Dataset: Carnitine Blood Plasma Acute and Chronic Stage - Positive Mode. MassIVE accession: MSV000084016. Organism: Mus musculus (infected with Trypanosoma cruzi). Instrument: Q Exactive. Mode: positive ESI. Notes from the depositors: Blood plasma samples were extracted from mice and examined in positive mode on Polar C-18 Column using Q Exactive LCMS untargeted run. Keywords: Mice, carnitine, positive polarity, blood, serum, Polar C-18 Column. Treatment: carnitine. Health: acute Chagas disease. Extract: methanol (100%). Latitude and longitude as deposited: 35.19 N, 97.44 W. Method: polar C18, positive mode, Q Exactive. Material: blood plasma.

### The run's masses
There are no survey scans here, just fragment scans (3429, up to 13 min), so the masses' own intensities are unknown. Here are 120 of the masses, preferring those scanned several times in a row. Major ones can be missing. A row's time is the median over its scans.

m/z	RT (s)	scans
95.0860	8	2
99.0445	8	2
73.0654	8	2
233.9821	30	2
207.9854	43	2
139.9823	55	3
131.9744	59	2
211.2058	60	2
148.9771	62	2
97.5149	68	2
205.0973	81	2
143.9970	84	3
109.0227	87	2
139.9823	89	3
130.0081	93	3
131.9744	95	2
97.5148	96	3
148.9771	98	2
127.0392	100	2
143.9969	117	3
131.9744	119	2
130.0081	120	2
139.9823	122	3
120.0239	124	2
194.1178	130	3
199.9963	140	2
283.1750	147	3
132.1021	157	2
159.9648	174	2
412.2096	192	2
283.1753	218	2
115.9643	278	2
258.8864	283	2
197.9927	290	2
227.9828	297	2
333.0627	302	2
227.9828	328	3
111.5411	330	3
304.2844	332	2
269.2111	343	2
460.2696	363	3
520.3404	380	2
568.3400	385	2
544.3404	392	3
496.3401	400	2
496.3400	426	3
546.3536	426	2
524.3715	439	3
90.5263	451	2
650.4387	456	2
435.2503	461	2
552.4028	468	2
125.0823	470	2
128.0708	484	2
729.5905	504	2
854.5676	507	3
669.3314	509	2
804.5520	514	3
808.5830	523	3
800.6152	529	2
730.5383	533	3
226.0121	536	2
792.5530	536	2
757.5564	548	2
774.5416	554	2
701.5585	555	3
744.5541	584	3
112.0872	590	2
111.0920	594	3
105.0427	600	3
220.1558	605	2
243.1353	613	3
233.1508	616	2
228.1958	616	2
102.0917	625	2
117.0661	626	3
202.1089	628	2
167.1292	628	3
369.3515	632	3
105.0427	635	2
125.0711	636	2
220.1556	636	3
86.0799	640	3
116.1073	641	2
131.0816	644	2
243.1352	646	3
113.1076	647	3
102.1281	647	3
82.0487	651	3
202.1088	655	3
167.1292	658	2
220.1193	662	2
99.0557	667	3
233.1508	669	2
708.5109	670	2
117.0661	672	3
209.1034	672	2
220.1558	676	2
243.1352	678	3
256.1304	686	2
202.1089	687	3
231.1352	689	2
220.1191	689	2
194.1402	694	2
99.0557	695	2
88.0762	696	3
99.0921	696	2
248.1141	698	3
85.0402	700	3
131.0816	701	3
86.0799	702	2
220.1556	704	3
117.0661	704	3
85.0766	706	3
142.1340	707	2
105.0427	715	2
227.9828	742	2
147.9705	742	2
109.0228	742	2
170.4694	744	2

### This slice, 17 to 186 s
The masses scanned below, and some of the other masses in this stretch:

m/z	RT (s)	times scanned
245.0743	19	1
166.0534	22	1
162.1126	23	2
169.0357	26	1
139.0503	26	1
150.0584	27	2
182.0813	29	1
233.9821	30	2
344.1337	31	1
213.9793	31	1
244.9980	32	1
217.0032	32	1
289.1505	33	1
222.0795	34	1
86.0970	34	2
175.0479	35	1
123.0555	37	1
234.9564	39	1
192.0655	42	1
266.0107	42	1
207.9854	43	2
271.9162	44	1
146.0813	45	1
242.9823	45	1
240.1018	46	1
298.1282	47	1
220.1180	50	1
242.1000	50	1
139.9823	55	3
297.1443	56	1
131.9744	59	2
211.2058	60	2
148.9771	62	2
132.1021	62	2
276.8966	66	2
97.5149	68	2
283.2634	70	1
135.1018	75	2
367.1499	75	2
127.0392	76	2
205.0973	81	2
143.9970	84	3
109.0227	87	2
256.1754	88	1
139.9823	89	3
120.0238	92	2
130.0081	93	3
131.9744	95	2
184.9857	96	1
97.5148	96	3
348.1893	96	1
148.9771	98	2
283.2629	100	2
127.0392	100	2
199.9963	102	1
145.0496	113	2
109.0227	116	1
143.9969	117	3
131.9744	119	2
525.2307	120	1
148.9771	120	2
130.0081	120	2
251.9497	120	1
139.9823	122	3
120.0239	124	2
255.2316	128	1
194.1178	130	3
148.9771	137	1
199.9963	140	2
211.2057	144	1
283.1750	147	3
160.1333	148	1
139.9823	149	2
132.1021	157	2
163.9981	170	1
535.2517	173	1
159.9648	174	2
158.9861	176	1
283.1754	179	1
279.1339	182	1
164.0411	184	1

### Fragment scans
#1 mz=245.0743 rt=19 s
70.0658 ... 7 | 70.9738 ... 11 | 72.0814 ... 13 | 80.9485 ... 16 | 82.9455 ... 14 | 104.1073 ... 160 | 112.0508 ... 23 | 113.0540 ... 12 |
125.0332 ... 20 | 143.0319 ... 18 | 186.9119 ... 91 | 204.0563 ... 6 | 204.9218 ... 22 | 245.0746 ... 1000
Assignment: Fragments with one fitting formula: 112.0508 C4H6N3O+.

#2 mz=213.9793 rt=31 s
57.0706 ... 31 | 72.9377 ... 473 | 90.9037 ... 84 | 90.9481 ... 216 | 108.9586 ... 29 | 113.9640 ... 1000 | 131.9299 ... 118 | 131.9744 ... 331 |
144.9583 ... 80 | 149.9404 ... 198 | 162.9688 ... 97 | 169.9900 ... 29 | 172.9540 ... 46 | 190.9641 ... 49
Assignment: Likely inorganic or metal-containing ion.

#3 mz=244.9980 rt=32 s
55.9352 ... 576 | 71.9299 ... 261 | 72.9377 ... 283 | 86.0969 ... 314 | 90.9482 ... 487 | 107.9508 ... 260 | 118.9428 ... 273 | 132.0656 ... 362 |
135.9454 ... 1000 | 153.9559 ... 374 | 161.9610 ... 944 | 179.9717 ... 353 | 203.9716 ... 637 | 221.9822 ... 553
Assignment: Likely inorganic or metal-containing ion.

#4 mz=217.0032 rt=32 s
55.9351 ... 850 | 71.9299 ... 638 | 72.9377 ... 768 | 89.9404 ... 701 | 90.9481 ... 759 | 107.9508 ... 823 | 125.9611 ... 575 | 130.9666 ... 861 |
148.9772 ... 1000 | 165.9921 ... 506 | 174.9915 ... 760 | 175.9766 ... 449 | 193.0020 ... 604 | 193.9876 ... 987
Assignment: Likely inorganic or metal-containing ion.

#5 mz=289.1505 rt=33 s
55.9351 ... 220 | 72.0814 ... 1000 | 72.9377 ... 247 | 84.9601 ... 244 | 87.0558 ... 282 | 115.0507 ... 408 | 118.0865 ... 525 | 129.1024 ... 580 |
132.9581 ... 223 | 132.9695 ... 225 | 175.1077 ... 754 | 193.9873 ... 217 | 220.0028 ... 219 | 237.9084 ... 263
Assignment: Ion formula probably C11H21N4O5+. This ion alone may not settle the call.
Assigned peaks: 72.0814: C4H10N+; 87.0558: C3H7N2O+; 115.0507: C4H7N2O2+; 118.0865: C5H12NO2+; 129.1024: C6H13N2O+; 175.1077: C7H15N2O3+

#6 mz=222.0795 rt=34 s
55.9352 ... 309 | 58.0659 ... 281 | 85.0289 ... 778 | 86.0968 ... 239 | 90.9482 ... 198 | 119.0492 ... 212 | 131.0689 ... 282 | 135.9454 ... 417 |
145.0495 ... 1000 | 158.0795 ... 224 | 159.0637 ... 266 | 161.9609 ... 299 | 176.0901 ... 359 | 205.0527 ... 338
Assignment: Ion formula probably C8H16NO4S+.

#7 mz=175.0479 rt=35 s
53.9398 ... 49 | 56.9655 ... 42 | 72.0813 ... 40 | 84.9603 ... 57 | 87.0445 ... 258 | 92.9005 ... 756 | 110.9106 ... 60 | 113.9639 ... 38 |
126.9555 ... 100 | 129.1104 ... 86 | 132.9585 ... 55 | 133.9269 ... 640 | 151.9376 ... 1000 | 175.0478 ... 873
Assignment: Composition C7H8N2NaO2+; not identified further. This ion alone may not settle the call. Some main peaks are unassigned, so the spectrum may be mixed.

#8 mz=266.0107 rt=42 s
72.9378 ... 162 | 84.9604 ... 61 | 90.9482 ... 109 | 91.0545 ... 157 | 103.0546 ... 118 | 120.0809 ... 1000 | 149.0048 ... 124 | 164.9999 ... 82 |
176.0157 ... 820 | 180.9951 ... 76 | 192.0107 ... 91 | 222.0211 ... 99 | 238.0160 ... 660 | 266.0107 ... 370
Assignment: Probably not a sample metabolite as such: iron adduct ion, FeC10H12NO4+.

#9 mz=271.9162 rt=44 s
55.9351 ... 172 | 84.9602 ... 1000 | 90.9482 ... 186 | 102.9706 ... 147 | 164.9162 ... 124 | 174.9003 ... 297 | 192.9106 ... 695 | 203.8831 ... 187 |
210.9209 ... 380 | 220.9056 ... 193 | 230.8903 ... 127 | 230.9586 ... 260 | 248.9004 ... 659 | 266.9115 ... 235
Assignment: Likely inorganic or metal-containing ion.

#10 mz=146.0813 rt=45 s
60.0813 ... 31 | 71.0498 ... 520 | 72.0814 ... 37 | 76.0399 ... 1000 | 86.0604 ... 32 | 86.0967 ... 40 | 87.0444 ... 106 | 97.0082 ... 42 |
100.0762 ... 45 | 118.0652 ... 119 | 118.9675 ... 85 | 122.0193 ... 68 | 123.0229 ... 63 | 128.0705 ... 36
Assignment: [M+H]+ of C6H11NO3; best candidate, uncertain: N-Isobutyrylglycine, CC(C)C(=O)NCC(=O)O. Likely class: Carboxylic acids and derivatives.
Structure candidates for C6H11NO3 [M+H]+, most likely first: N-Isobutyrylglycine, CC(C)C(=O)NCC(=O)O (65%); N-butyrylglycine, CCCC(=O)NCC(=O)O (11%); something else (24%)
Assigned peaks: 71.0498: C4H7O+ (loss of C2H5NO2); 76.0399: C2H6NO2+ (loss of C4H6O); 87.0444: C4H7O2+ (loss of C2H5NO); 100.0762: C5H10NO+ (loss of CH2O2)

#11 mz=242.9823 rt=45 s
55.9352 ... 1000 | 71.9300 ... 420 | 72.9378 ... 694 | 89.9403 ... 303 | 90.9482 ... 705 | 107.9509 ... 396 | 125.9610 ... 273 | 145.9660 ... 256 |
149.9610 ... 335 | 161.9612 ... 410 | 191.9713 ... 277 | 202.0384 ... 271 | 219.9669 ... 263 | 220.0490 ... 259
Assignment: Likely inorganic or metal-containing ion.

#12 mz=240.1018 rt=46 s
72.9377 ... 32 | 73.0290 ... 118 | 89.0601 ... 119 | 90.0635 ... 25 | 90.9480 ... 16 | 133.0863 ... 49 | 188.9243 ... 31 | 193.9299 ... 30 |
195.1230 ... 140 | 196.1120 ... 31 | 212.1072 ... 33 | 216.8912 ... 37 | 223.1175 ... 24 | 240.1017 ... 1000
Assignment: Ion formula probably C15H14NO2+. The call may need more than this one scan.

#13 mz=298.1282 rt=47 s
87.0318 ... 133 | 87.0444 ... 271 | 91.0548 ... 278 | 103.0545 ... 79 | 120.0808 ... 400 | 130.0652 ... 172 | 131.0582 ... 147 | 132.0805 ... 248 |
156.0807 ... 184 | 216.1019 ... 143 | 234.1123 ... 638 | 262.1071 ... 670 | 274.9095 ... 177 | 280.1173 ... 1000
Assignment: C14H20NO6+; most likely C14H19NO6 as [M+H]+. No structure assigned. Likely class: Carboxylic acids and derivatives.
Structure candidates for C14H19NO6 [M+H]+, most likely first: O=C(O)C(Cc1ccccc1)NCC1(O)OCC(O)C1O (24%); O=C(O)C(Cc1ccccc1)NCC(=O)C(O)C(O)CO (19%); something else (57%)
Assigned peaks: 87.0444: C4H7O2+; 91.0548: C7H7+; 103.0545: C8H7+; 120.0808: C8H10N+; 130.0652: C9H8N+; 132.0805: C9H10N+; 156.0807: C11H10N+; 216.1019: C13H14NO2+; 234.1123: C13H16NO3+ (loss of CH2O2 + H2O); 262.1071: C14H16NO4+ (loss of 2 H2O)

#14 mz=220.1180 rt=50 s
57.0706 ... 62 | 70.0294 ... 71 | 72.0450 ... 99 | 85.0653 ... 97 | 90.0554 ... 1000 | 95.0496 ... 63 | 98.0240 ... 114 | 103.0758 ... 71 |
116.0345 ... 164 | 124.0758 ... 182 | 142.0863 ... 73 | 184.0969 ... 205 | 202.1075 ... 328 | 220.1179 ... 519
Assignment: [M+H]+, C9H17NO5, CC(C)(CO)C(O)C(=O)NCCC(=O)O, pantothenic acid [level 2].
Assigned peaks: 57.0706: C4H9+; 70.0294: C3H4NO+; 72.0450: C3H6NO+; 85.0653: C5H9O+; 90.0554: C3H8NO2+; 95.0496: C6H7O+; 98.0240: C4H4NO2+; 103.0758: C5H11O2+ from *C(O)C(C)(C)CO; 116.0345: C4H6NO3+ from *C(=O)NCCC(=O)O; 124.0758: C7H10NO+; 142.0863: C7H12NO2+ (loss of C2H6O3); 184.0969: C9H14NO3+ (loss of 2 H2O); 202.1075: C9H16NO4+ (loss of H2O); 220.1179: precursor

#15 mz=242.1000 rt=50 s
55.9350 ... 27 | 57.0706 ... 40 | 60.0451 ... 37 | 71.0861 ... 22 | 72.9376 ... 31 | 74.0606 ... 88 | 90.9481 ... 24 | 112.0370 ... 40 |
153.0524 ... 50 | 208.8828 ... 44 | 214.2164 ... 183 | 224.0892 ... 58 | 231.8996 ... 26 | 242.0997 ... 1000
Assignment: Appears at about the same time as scan 14, and together they fit one molecule, C9H17NO5, as [M+H]+ there and [M+Na]+ here. So this ion is probably C9H17NNaO5+.
Assigned peaks: 57.0706: C4H9+; 60.0451: C2H6NO+; 71.0861: C5H11+; 74.0606: C3H8NO+; 112.0370: C3H7NNaO2+; 153.0524: C6H10NaO3+ (loss of C3H7NO2); 224.0892: C9H15NNaO4+ (loss of H2O); 242.0997: precursor

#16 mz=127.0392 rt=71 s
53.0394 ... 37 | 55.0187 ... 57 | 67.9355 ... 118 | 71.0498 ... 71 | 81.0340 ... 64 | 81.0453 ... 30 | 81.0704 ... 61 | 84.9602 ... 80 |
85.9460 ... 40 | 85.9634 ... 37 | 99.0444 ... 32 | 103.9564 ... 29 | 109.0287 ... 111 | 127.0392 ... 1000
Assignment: Composition C6H7O3+; not identified further.

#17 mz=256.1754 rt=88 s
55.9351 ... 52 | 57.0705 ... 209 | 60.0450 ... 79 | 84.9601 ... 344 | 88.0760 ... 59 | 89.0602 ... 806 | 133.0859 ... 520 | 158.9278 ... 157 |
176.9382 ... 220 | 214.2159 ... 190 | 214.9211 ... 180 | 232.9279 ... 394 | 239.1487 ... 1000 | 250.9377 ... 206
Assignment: Likely pentaethylene glycol, OCCOCCOCCOCCOCCO or a close isomer (C10H22O6, [M+NH4]+).
Structure candidates for C10H22O6 [M+NH4]+, most likely first: pentaethylene glycol, OCCOCCOCCOCCOCCO (38%); something else (62%)
Assigned peaks: 57.0705: C4H9+; 89.0602: C4H9O2+; 133.0859: C6H13O3+; 239.1487: C10H23O6+ (loss of NH3)

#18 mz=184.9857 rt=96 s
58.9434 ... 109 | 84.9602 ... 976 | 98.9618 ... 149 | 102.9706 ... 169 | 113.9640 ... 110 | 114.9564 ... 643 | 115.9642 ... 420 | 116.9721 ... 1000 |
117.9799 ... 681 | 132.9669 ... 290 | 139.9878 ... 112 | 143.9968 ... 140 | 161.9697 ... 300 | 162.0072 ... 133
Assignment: Likely inorganic or metal-containing ion.

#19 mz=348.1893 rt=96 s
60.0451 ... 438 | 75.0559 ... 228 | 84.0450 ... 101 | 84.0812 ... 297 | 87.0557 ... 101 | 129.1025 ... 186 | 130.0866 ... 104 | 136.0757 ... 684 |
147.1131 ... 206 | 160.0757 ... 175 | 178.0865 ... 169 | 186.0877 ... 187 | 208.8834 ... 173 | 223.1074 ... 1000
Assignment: Fragments with one fitting formula: 147.1131 C6H15N2O2+, 130.0866 C6H12NO2+, 129.1025 C6H13N2O+, 87.0557 C3H7N2O+, 84.0812 C5H10N+, 84.0450 C4H6NO+, 75.0559 C2H7N2O+, 60.0451 C2H6NO+. Commonly read as 84.0812 (lysine or pipecolate immonium), though other structures fit.

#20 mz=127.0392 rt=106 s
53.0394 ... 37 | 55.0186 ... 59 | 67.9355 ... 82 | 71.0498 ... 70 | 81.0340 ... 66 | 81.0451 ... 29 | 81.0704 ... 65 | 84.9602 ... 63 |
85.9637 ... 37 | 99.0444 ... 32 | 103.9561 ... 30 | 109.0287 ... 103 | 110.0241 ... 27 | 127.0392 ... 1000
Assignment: Composition C6H7O3+; not identified further.

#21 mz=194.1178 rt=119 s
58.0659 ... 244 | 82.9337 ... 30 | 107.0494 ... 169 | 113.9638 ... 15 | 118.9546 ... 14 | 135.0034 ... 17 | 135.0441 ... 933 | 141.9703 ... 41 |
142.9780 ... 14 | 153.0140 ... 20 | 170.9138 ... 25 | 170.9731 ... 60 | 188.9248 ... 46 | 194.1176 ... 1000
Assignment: Tentatively (4-carboxyphenyl)methyl-trimethylazanium, C[N+](C)(C)Cc1ccc(C(=O)O)cc1 or a related isomer (C11H16NO2, [M]+).
Structure candidates for C11H16NO2 [M]+, most likely first: (4-carboxyphenyl)methyl-trimethylazanium, C[N+](C)(C)Cc1ccc(C(=O)O)cc1 (47%); (3-carboxyphenyl)methyl-trimethylazanium, C[N+](C)(C)Cc1cccc(C(=O)O)c1 (6%); something else (47%)
Assigned peaks: 58.0659: C3H8N+; 107.0494: C7H7O+ (loss of C4H9NO); 135.0441: C8H7O2+ (loss of C3H9N); 194.1176: precursor

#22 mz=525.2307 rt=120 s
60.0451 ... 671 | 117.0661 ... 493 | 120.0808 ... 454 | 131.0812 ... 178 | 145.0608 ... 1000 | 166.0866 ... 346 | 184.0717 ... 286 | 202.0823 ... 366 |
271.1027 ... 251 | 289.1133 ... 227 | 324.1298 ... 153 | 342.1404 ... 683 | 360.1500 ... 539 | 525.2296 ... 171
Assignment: C22H33N6O9+; most likely C22H32N6O9 as [M+H]+. No structure assigned. Likely class: Polypeptides.
Assigned peaks: 60.0451: C2H6NO+; 117.0661: C4H9N2O2+; 120.0808: C8H10N+; 131.0812: C5H11N2O2+; 145.0608: C5H9N2O3+; 166.0866: C9H12NO2+; 184.0717: C7H10N3O3+; 202.0823: C7H12N3O4+; 271.1027: C9H19O9+; 342.1404: C13H20N5O6+; 525.2296: precursor

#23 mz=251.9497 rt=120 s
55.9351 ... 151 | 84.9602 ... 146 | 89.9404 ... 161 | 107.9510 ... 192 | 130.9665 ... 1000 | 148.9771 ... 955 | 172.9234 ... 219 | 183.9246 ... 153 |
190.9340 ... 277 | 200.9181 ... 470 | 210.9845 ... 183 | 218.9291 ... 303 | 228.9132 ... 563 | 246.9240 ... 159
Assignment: Likely inorganic or metal-containing ion.

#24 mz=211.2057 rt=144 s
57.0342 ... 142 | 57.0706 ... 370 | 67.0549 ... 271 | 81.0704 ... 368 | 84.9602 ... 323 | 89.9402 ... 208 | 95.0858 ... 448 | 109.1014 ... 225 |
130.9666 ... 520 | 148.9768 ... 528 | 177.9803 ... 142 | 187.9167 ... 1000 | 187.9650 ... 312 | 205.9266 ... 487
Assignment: C14H27O+; most likely C14H26O as [M+H]+. No structure assigned. Some main peaks are unassigned, so the spectrum may be mixed.

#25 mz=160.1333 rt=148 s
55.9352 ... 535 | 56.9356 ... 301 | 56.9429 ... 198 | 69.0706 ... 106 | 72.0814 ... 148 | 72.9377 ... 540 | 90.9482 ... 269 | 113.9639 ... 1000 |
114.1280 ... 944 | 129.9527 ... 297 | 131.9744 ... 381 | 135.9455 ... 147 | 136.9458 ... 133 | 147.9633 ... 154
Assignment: Composition C8H18NO2+; not identified further. Some main peaks are unassigned, so the spectrum may be mixed.

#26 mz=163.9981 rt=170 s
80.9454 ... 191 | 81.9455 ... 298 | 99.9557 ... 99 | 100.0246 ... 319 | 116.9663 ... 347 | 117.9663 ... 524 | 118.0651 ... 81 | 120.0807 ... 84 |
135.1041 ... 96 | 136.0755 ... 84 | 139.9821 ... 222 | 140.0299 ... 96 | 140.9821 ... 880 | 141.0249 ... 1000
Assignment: Likely inorganic or metal-containing ion.

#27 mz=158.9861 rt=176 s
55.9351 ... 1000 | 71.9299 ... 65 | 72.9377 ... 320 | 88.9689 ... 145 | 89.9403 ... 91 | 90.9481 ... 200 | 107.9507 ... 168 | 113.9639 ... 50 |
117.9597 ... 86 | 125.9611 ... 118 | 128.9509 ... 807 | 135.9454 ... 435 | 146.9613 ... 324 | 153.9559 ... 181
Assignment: Likely inorganic or metal-containing ion.

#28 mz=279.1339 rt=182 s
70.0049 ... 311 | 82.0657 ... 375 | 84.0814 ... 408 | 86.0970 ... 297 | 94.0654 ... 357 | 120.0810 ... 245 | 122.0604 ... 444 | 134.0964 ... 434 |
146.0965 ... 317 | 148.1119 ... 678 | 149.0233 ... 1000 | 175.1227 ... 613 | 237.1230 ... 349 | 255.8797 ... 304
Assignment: Candidate ion formulas, none certain: C14H19N2O4+, score 0.51. The first would be C14H18N2O4 as [M+H]+. If C14H19N2O4+: peaks explained: 237.1230 C12H17N2O3+, 175.1227 C11H15N2+, 149.0233 C8H5O3+, 148.1119 C10H14N+, 146.0965 C10H12N+, 134.0964 C9H12N+, 122.0604 C7H8NO+, 120.0810 C8H10N+, 94.0654 C6H8N+, 86.0970 C5H12N+, 84.0814 C5H10N+, 82.0657 C5H8N+. Neutral losses: C2H2O to 237.1230.

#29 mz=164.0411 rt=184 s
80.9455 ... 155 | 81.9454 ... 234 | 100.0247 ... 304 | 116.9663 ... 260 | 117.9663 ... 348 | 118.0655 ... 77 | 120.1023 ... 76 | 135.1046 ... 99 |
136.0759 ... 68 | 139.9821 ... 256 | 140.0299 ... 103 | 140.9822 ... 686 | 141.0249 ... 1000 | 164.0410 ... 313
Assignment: Neutral losses: CH2O2 + H2O to 100.0247. Fragments with one fitting formula: 118.0655 C8H8N+.

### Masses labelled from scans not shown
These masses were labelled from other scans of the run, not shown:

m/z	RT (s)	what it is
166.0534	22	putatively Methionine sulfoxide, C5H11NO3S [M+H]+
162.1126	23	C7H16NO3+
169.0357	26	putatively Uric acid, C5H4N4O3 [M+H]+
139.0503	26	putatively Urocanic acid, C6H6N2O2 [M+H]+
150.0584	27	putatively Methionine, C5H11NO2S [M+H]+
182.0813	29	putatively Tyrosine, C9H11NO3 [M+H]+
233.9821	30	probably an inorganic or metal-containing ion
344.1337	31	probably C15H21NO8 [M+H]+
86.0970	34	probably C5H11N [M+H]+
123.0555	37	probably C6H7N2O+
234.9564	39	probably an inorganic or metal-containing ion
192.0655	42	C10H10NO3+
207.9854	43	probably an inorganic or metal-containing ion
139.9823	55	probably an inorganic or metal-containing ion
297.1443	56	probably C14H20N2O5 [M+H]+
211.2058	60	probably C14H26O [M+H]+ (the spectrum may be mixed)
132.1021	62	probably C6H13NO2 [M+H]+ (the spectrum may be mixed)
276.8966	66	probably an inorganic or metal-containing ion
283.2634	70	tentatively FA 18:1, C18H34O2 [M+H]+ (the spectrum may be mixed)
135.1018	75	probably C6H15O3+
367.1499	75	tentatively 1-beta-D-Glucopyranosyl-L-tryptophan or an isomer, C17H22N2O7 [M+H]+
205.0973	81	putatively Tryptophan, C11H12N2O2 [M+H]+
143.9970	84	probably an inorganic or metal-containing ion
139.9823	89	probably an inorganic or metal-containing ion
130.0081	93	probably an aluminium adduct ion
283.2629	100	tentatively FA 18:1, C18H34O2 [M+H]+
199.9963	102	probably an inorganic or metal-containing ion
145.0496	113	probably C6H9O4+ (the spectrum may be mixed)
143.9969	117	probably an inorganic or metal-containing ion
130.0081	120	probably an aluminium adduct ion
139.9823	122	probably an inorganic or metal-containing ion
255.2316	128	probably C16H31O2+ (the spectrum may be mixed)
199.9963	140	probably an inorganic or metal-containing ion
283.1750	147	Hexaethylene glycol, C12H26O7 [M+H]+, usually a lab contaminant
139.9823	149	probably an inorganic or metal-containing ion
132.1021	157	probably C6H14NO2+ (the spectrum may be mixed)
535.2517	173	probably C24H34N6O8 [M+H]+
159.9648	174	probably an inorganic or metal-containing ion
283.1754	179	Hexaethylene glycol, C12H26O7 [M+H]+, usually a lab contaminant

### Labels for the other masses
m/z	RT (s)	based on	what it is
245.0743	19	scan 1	no label
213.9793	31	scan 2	probably an inorganic or metal-containing ion
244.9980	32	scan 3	probably an inorganic or metal-containing ion
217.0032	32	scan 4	probably an inorganic or metal-containing ion
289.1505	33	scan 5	tentatively C11H21N4O5+
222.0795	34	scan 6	tentatively C8H16NO4S+
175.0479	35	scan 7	probably C7H8N2NaO2+ (the spectrum may be mixed)
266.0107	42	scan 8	probably an iron adduct ion
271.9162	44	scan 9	probably an inorganic or metal-containing ion
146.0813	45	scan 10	tentatively N-Isobutyrylglycine, C6H11NO3 [M+H]+
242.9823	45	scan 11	probably an inorganic or metal-containing ion
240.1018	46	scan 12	tentatively C15H14NO2+
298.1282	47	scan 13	probably C14H19NO6 [M+H]+
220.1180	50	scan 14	putatively pantothenic acid, C9H17NO5 [M+H]+
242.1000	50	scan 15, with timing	probably [M+Na]+ of the molecule that gives 220.1180 (putatively pantothenic acid)
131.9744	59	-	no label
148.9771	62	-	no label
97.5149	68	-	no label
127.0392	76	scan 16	probably C6H7O3+
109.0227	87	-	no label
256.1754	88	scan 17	likely pentaethylene glycol or an isomer, C10H22O6 [M+NH4]+, usually a lab contaminant
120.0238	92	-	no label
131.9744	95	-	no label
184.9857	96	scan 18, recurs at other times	probably an inorganic or metal-containing ion (perhaps background, or a peak's tail)
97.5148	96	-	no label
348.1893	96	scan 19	no label
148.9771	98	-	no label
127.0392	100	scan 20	probably C6H7O3+
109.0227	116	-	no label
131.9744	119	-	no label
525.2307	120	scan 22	probably C22H32N6O9 [M+H]+
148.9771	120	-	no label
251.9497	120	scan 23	probably an inorganic or metal-containing ion
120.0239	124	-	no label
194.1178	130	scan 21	tentatively (4-carboxyphenyl)methyl-trimethylazanium or an isomer, C11H16NO2 [M]+, usually a lab contaminant
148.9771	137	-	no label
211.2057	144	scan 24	probably C14H26O [M+H]+ (the spectrum may be mixed)
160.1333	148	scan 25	probably C8H18NO2+ (the spectrum may be mixed)
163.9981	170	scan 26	probably an inorganic or metal-containing ion
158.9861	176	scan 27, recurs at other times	probably an inorganic or metal-containing ion (perhaps background, or a peak's tail)
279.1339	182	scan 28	no label
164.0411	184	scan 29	no label

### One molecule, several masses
- At 50 s, 2 masses probably come from one molecule, putatively pantothenic acid (C9H17NO5): 220.1180 [M+H]+ and 242.1000 [M+Na]+.